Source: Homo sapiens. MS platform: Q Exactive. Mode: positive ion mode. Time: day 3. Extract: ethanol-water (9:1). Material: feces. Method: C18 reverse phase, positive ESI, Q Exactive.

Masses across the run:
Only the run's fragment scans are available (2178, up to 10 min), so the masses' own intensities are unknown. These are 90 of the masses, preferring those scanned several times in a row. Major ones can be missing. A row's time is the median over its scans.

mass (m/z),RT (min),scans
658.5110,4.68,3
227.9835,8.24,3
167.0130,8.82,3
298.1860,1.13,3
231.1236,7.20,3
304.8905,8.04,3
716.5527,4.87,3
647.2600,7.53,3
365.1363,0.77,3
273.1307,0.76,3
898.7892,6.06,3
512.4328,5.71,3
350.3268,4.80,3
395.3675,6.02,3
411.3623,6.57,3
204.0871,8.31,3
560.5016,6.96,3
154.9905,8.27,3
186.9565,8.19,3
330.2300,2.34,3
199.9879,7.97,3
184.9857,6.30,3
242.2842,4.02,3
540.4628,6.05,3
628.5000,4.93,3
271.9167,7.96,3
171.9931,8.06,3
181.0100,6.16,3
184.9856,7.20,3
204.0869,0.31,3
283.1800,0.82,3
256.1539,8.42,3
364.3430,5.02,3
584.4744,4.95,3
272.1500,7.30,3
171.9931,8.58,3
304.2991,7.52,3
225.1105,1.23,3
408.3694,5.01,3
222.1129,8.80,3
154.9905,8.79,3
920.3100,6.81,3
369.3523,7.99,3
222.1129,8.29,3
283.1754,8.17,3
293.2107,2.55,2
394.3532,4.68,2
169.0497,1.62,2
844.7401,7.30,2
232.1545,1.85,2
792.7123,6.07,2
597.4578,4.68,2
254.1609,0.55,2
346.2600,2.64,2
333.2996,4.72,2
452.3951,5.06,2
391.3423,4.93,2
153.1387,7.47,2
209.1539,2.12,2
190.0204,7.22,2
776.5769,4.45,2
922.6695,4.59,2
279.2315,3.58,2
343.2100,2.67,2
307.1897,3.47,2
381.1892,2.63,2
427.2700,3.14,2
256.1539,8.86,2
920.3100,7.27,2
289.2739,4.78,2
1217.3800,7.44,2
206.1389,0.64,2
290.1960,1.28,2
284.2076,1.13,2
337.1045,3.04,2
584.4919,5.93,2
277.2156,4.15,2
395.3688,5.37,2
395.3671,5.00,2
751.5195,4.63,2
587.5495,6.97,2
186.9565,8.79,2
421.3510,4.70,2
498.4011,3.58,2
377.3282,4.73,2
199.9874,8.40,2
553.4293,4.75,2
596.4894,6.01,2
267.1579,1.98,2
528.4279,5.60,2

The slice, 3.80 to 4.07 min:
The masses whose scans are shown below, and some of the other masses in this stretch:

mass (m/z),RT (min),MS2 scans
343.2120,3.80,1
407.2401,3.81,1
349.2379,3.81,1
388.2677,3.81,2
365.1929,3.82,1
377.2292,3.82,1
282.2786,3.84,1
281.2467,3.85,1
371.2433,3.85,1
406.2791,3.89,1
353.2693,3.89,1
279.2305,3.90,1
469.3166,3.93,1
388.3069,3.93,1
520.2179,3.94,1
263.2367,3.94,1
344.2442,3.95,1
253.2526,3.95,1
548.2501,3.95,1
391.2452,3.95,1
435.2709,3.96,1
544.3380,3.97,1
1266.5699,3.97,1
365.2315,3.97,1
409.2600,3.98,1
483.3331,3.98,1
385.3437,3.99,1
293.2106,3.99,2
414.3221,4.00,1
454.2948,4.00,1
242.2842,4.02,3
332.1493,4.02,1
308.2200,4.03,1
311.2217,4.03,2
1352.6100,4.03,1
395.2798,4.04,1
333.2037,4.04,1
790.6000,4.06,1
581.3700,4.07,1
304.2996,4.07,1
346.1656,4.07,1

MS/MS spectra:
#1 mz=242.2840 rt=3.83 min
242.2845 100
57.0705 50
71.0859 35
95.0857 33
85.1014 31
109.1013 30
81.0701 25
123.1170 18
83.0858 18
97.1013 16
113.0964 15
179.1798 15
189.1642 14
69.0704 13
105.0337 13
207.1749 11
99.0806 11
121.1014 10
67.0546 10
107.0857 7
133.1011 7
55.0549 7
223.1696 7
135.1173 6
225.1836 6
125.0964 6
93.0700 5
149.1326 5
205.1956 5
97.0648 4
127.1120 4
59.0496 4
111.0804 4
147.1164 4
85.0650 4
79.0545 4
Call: Composition C16H36N+; not identified further.

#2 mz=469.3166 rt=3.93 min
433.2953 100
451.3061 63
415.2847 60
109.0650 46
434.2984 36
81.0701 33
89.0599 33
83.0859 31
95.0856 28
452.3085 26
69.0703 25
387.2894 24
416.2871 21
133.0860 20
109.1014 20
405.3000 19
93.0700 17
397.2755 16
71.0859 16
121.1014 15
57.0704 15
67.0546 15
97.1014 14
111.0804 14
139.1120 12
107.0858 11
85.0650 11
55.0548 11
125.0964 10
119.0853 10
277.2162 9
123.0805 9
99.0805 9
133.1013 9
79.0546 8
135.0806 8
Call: Ion formula probably C23H49O7S+. This scan alone may not settle the call. Confidence 0.65.
Candidates for C23H48O7S [M+H]+, with the chance of each:
  OCCOCCOCCOCCOCCOCCOCCCCCCCCCCCS, p=26%
  CCCCCCCCCCC(S)OCCOCCOCCOCCOCCOCCO, p=3%
  something else, p=71%
Assigned peaks:
  55.0548 C4H7+
  57.0704 C4H9+
  67.0546 C5H7+
  69.0703 C5H9+
  71.0859 C5H11+
  79.0546 C6H7+
  81.0701 C6H9+
  83.0859 C6H11+
  85.0650 C5H9O+
  89.0599 C4H9O2+
  93.0700 C7H9+
  95.0856 C7H11+
  97.1014 C7H13+
  99.0805 C6H11O+
  107.0858 C8H11+
  109.0650 C7H9O+
  109.1014 C8H13+
  111.0804 C7H11O+
  119.0853 C9H11+
  121.1014 C9H13+
  123.0805 C8H11O+
  125.0964 C8H13O+
  133.0860 C6H13O3+
  133.1013 C10H13+
  135.0806 C9H11O+
  139.1120 C9H15O+
  397.2755 C23H41O3S+

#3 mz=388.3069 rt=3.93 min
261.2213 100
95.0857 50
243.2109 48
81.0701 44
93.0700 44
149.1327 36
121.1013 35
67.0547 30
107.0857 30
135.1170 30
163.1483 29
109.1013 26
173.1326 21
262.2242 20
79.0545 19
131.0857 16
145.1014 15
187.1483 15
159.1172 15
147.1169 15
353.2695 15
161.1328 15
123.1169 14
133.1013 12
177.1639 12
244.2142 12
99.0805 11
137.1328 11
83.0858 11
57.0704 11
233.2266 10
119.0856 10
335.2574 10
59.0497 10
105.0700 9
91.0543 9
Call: Likely formula C21H38O5 ([M+NH4]+, ion C21H42NO5+). Confidence 0.96.
Assigned peaks:
  57.0704 C4H9+
  59.0497 C3H7O+
  67.0547 C5H7+
  79.0545 C6H7+
  81.0701 C6H9+
  83.0858 C6H11+
  91.0543 C7H7+
  93.0700 C7H9+
  95.0857 C7H11+
  99.0805 C6H11O+
  105.0700 C8H9+
  107.0857 C8H11+
  109.1013 C8H13+
  119.0856 C9H11+
  121.1013 C9H13+
  123.1169 C9H15+
  131.0857 C10H11+
  133.1013 C10H13+
  135.1170 C10H15+
  137.1328 C10H17+
  145.1014 C11H13+
  147.1169 C11H15+
  149.1327 C11H17+
  159.1172 C12H15+
  161.1328 C12H17+
  163.1483 C12H19+
  173.1326 C13H17+
  177.1639 C13H21+
  187.1483 C14H19+
  243.2109 C18H27+
  261.2213 C18H29O+
  335.2574 C21H35O3+
  353.2695 C21H37O4+

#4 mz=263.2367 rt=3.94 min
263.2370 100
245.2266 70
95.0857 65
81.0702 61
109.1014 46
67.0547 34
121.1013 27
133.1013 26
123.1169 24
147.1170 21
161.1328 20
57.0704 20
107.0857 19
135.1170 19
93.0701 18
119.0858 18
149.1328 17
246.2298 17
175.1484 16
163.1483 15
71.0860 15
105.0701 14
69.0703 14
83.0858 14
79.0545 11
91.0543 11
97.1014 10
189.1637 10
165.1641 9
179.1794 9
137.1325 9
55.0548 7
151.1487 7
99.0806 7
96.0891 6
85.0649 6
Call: Composition C18H31O+; not identified further. Confidence 1.00. Class: Fatty Acyls.
Assigned peaks:
  55.0548 C4H7+
  57.0704 C4H9+
  67.0547 C5H7+
  69.0703 C5H9+
  71.0860 C5H11+
  79.0545 C6H7+
  81.0702 C6H9+
  83.0858 C6H11+
  85.0649 C5H9O+
  91.0543 C7H7+
  93.0701 C7H9+
  95.0857 C7H11+
  97.1014 C7H13+
  99.0806 C6H11O+
  105.0701 C8H9+
  107.0857 C8H11+
  109.1014 C8H13+
  119.0858 C9H11+
  121.1013 C9H13+
  123.1169 C9H15+
  133.1013 C10H13+
  135.1170 C10H15+
  137.1325 C10H17+
  147.1170 C11H15+
  149.1328 C11H17+
  151.1487 C11H19+
  161.1328 C12H17+
  163.1483 C12H19+
  165.1641 C12H21+
  175.1484 C13H19+
  179.1794 C13H23+
  189.1637 C14H21+
  245.2266 C18H29+
  263.2370 C18H31O+ precursor

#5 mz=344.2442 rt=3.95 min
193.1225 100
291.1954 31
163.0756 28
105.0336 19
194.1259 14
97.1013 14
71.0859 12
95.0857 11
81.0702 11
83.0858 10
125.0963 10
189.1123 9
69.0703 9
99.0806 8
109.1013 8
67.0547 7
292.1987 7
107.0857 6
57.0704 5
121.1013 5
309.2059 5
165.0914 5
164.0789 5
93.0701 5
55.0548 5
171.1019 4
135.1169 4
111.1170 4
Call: Ion formula probably C18H34NO5+. Confidence 0.63.
Assigned peaks:
  55.0548 C4H7+
  57.0704 C4H9+
  67.0547 C5H7+
  69.0703 C5H9+
  71.0859 C5H11+
  81.0702 C6H9+
  83.0858 C6H11+
  93.0701 C7H9+
  95.0857 C7H11+
  97.1013 C7H13+
  99.0806 C6H11O+
  105.0336 C7H5O+
  107.0857 C8H11+
  109.1013 C8H13+
  111.1170 C8H15+
  121.1013 C9H13+
  125.0963 C8H13O+
  135.1169 C10H15+
  163.0756 C10H11O2+
  165.0914 C10H13O2+
  171.1019 C9H15O3+
  189.1123 C9H17O4+
  291.1954 C18H27O3+
  309.2059 C18H29O4+

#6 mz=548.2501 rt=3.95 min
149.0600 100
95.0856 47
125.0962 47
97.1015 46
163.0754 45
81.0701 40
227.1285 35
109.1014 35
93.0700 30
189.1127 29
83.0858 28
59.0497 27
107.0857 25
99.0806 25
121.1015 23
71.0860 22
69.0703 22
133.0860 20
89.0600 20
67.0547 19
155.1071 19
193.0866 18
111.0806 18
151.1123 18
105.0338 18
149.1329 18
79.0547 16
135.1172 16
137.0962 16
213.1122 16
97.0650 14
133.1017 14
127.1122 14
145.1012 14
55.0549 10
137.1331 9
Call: Tentative formulas, best first: C28H38NO10+ 0.26. Low-mass fragments fit 155.1071 C9H15O2+, 151.1123 C10H15O+, 149.1329 C11H17+, 145.1012 C11H13+, 137.1331 C10H17+, 135.1172 C10H15+, 133.1017 C10H13+, 127.1122 C8H15O+, 121.1015 C9H13+, 109.1014 C8H13+, 107.0857 C8H11+, 97.1015 C7H13+, 95.0856 C7H11+, 93.0700 C7H9+, 89.0600 C4H9O2+, 83.0858 C6H11+, 81.0701 C6H9+, 79.0547 C6H7+, 71.0860 C5H11+, 69.0703 C5H9+, 67.0547 C5H7+, 59.0497 C3H7O+, 55.0549 C4H7+. Commonly read as 89.0600 (polyethylene glycol unit), though other structures fit.

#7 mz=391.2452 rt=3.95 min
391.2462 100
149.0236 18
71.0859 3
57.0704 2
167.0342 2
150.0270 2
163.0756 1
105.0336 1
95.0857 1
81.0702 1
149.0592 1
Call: Likely formula C21H36O5 ([M+Na]+, ion C21H36NaO5+). This scan alone may not settle the call. Confidence 0.88.
Assigned peaks:
  57.0704 C4H9+
  71.0859 C5H11+
  81.0702 C6H9+
  95.0857 C7H11+
  105.0336 C7H5O+
  149.0236 C8H5O3+
  149.0592 C9H9O2+
  163.0756 C10H11O2+
  167.0342 C8H7O4+
  391.2462 C21H36NaO5+ precursor

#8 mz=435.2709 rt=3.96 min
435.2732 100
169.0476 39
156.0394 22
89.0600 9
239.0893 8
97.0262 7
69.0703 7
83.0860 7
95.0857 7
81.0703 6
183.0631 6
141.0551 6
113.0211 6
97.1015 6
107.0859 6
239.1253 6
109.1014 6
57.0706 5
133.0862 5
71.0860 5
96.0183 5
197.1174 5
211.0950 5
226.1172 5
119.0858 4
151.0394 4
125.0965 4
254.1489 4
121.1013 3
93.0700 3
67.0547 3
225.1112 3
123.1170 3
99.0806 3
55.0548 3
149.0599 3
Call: Composition C23H40NaO6+; not identified further. Another ion of the same compound would help confirm this. Confidence 0.92.
Assigned peaks:
  55.0548 C4H7+
  57.0706 C4H9+
  67.0547 C5H7+
  69.0703 C5H9+
  71.0860 C5H11+
  81.0703 C6H9+
  83.0860 C6H11+
  93.0700 C7H9+
  95.0857 C7H11+
  97.0262 C3H6NaO2+
  97.1015 C7H13+
  99.0806 C6H11O+
  107.0859 C8H11+
  109.1014 C8H13+
  113.0211 C3H6NaO3+
  119.0858 C9H11+
  121.1013 C9H13+
  123.1170 C9H15+
  125.0965 C8H13O+
  141.0551 C7H9O3+
  149.0599 C9H9O2+
  151.0394 C8H7O3+
  169.0476 C6H10NaO4+
  183.0631 C7H12NaO4+
  197.1174 C11H17O3+
  211.0950 C9H16NaO4+
  239.0893 C10H16NaO5+
  239.1253 C11H20NaO4+
  435.2732 C23H40NaO6+ precursor

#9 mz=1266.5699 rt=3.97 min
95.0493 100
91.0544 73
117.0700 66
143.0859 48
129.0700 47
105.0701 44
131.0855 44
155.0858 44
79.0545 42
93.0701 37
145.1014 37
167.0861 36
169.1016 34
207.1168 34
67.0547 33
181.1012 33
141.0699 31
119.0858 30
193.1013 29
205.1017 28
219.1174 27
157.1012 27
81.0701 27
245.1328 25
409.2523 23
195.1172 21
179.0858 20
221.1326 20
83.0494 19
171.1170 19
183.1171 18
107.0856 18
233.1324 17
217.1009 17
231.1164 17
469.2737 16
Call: Low-mass fragments fit 171.1170 C13H15+, 169.1016 C13H13+, 157.1012 C12H13+, 155.0858 C12H11+, 145.1014 C11H13+, 143.0859 C11H11+, 141.0699 C11H9+, 131.0855 C10H11+, 129.0700 C10H9+, 119.0858 C9H11+, 117.0700 C9H9+, 107.0856 C8H11+, 105.0701 C8H9+, 93.0701 C7H9+, 91.0544 C7H7+, 81.0701 C6H9+, 79.0545 C6H7+, 67.0547 C5H7+. Commonly read as 91.0544 (benzyl or tropylium), though other structures fit.

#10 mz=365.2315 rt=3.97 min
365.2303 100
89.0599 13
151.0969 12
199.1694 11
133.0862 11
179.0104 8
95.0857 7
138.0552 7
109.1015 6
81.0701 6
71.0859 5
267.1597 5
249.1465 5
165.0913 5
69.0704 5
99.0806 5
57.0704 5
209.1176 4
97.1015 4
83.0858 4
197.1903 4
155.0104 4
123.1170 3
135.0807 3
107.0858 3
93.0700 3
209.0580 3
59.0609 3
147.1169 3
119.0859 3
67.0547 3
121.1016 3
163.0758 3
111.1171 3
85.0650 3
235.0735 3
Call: Ion formula probably C21H33O5+. This scan alone may not settle the call. Confidence 0.87.
Assigned peaks:
  57.0704 C4H9+
  67.0547 C5H7+
  69.0704 C5H9+
  71.0859 C5H11+
  81.0701 C6H9+
  83.0858 C6H11+
  85.0650 C5H9O+
  93.0700 C7H9+
  95.0857 C7H11+
  97.1015 C7H13+
  99.0806 C6H11O+
  107.0858 C8H11+
  109.1015 C8H13+
  111.1171 C8H15+
  119.0859 C9H11+
  121.1016 C9H13+
  123.1170 C9H15+
  135.0807 C9H11O+
  147.1169 C11H15+
  151.0969 C6H15O4+
  163.0758 C10H11O2+
  165.0913 C10H13O2+
  197.1903 C13H25O+
  199.1694 C12H23O2+
  209.1176 C12H17O3+
  267.1597 C15H23O4+
  365.2303 C21H33O5+ precursor

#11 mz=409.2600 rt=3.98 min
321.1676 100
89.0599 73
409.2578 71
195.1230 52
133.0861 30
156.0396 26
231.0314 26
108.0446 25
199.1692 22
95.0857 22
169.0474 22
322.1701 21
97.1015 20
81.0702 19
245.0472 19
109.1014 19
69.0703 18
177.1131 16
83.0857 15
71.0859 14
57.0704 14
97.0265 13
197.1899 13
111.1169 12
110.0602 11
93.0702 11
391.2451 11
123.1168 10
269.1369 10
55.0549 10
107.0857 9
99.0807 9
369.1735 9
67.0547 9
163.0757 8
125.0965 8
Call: Low-mass fragments fit 125.0965 C8H13O+, 123.1168 C9H15+, 111.1169 C8H15+, 109.1014 C8H13+, 107.0857 C8H11+, 97.1015 C7H13+, 95.0857 C7H11+, 93.0702 C7H9+, 89.0599 C4H9O2+, 83.0857 C6H11+, 81.0702 C6H9+, 71.0859 C5H11+, 69.0703 C5H9+, 67.0547 C5H7+, 57.0704 C4H9+, 55.0549 C4H7+. Commonly read as 89.0599 (polyethylene glycol unit), though other structures fit.

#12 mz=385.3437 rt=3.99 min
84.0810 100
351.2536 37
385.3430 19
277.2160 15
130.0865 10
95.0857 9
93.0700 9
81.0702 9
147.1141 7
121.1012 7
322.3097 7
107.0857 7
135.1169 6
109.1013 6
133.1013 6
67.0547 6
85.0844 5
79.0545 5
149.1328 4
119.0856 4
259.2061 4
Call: Likely formula C22H44N2O3 ([M+H]+, ion C22H45N2O3+). Confidence 0.95. Class: Carboxylic acids and derivatives.
Candidates for C22H44N2O3 [M+H]+, with the chance of each:
  2-amino-6-(hexadecanoylamino)hexanoic acid, CCCCCCCCCCCCCCCC(=O)NCCCCC(N)C(=O)O, p=14%
  something else, p=86%
Assigned peaks:
  67.0547 C5H7+
  79.0545 C6H7+
  81.0702 C6H9+
  84.0810 C5H10N+
  93.0700 C7H9+
  95.0857 C7H11+
  107.0857 C8H11+
  109.1013 C8H13+
  119.0856 C9H11+
  121.1012 C9H13+
  130.0865 C6H12NO2+
  133.1013 C10H13+
  135.1169 C10H15+
  149.1328 C11H17+
  322.3097 C21H40NO+
  385.3430 C22H45N2O3+ precursor

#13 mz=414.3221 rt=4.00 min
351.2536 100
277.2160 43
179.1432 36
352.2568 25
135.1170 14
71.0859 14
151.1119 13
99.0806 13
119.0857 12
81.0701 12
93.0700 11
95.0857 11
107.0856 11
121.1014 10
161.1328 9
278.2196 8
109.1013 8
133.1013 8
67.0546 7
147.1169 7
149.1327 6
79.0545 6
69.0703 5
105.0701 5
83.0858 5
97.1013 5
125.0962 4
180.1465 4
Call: Likely formula C23H40O5 ([M+NH4]+, ion C23H44NO5+). This scan alone may not settle the call. Confidence 0.78.
Assigned peaks:
  67.0546 C5H7+
  69.0703 C5H9+
  71.0859 C5H11+
  79.0545 C6H7+
  81.0701 C6H9+
  83.0858 C6H11+
  93.0700 C7H9+
  95.0857 C7H11+
  97.1013 C7H13+
  99.0806 C6H11O+
  105.0701 C8H9+
  107.0856 C8H11+
  109.1013 C8H13+
  119.0857 C9H11+
  121.1014 C9H13+
  125.0962 C8H13O+
  133.1013 C10H13+
  135.1170 C10H15+
  147.1169 C11H15+
  149.1327 C11H17+
  151.1119 C10H15O+
  161.1328 C12H17+
  179.1432 C12H19O+
  351.2536 C21H35O4+

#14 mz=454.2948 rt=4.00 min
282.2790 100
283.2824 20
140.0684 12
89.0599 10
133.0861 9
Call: Probably LPE 16:0, C21H44NO7P, as [M+H]+. This scan alone may not settle the call. Confidence 0.72.
Assigned peaks:
  89.0599 C4H9O2+
  133.0861 C6H13O3+
  282.2790 C18H36NO+

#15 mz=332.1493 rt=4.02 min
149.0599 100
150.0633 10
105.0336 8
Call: Tentatively Diethylene glycol dibenzoate, O=C(OCCOCCOC(=O)c1ccccc1)c1ccccc1 (C18H18O5, [M+NH4]+). Confidence 0.69. Class: Benzene and substituted derivatives.
Candidates for C18H18O5 [M+NH4]+, with the chance of each:
  Diethylene glycol dibenzoate, O=C(OCCOCCOC(=O)c1ccccc1)c1ccccc1, p=69%
  something else, p=31%
Assigned peaks:
  105.0336 C7H5O+
  149.0599 C9H9O2+

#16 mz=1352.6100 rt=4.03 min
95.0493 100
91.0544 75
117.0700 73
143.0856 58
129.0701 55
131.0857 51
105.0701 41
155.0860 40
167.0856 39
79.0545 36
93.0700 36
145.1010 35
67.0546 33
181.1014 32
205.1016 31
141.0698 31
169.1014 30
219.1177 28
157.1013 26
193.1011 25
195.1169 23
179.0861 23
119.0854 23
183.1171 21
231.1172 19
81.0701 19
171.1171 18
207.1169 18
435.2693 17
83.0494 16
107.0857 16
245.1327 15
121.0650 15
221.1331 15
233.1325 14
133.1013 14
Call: Low-mass fragments fit 171.1171 C13H15+, 169.1014 C13H13+, 157.1013 C12H13+, 155.0860 C12H11+, 145.1010 C11H13+, 143.0856 C11H11+, 141.0698 C11H9+, 133.1013 C10H13+, 131.0857 C10H11+, 129.0701 C10H9+, 119.0854 C9H11+, 117.0700 C9H9+, 107.0857 C8H11+, 105.0701 C8H9+, 93.0700 C7H9+, 91.0544 C7H7+, 81.0701 C6H9+, 79.0545 C6H7+, 67.0546 C5H7+. Commonly read as 91.0544 (benzyl or tropylium), though other structures fit.

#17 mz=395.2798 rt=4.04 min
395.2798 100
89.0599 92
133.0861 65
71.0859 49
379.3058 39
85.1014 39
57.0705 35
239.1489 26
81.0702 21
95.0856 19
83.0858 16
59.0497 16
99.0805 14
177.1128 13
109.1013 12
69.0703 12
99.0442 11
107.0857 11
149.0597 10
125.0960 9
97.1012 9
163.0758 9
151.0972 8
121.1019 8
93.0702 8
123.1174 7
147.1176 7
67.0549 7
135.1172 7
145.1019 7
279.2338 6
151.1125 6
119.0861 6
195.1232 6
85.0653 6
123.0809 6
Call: Composition C23H39O5+; not identified further. This scan alone may not settle the call. Confidence 0.92.
Assigned peaks:
  57.0705 C4H9+
  59.0497 C3H7O+
  67.0549 C5H7+
  69.0703 C5H9+
  71.0859 C5H11+
  81.0702 C6H9+
  83.0858 C6H11+
  85.0653 C5H9O+
  85.1014 C6H13+
  93.0702 C7H9+
  95.0856 C7H11+
  97.1012 C7H13+
  99.0442 C5H7O2+
  99.0805 C6H11O+
  107.0857 C8H11+
  109.1013 C8H13+
  119.0861 C9H11+
  121.1019 C9H13+
  123.0809 C8H11O+
  123.1174 C9H15+
  125.0960 C8H13O+
  135.1172 C10H15+
  145.1019 C11H13+
  147.1176 C11H15+
  149.0597 C9H9O2+
  151.0972 C6H15O4+
  151.1125 C10H15O+
  163.0758 C10H11O2+
  195.1232 C8H19O5+
  279.2338 C18H31O2+
  395.2798 C23H39O5+ precursor

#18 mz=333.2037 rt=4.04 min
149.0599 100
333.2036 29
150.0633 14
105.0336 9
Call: Tentative formulas, best first: C18H30NaO4+ 0.23.

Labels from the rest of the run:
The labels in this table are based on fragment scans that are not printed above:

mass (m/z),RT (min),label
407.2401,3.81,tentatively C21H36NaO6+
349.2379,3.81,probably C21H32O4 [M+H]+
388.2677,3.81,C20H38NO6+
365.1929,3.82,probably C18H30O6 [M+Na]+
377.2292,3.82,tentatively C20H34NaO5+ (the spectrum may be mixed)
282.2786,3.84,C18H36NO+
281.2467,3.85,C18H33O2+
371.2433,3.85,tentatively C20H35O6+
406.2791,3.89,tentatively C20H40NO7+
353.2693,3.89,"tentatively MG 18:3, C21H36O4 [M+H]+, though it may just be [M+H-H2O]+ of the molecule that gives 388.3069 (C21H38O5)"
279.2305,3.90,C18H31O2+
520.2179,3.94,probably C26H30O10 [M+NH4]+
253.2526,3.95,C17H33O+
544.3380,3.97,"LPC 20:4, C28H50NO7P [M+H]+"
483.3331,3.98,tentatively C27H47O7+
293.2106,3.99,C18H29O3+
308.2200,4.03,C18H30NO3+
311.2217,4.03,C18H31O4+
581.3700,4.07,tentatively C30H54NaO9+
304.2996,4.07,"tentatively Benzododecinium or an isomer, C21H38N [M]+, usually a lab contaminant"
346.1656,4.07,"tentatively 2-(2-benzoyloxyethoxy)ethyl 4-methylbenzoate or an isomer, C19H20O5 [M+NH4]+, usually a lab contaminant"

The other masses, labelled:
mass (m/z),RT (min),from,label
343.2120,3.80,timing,probably [M+H]+ of the molecule that gives 365.1929 (C18H30O6)
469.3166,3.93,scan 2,tentatively C23H49O7S+
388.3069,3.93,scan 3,probably C21H38O5 [M+NH4]+
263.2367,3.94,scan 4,C18H31O+
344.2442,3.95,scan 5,tentatively C18H34NO5+
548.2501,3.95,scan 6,unknown
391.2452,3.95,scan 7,probably C21H36O5 [M+Na]+
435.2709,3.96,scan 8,probably C23H40NaO6+
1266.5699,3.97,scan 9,unknown
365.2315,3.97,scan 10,tentatively C21H33O5+
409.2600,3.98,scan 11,unknown
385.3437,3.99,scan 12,probably C22H44N2O3 [M+H]+
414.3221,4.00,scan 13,probably C23H40O5 [M+NH4]+
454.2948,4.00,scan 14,"likely LPE 16:0, C21H44NO7P [M+H]+"
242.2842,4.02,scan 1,probably C16H36N+
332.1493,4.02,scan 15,"tentatively Diethylene glycol dibenzoate, C18H18O5 [M+NH4]+, usually a lab contaminant"
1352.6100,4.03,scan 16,unknown
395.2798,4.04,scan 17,probably C23H39O5+
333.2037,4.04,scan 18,unknown
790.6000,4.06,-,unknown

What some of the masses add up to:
- At 3.82 min, 2 masses probably come from one molecule, C18H30O6: 365.1929 [M+Na]+ and 343.2120 [M+H]+.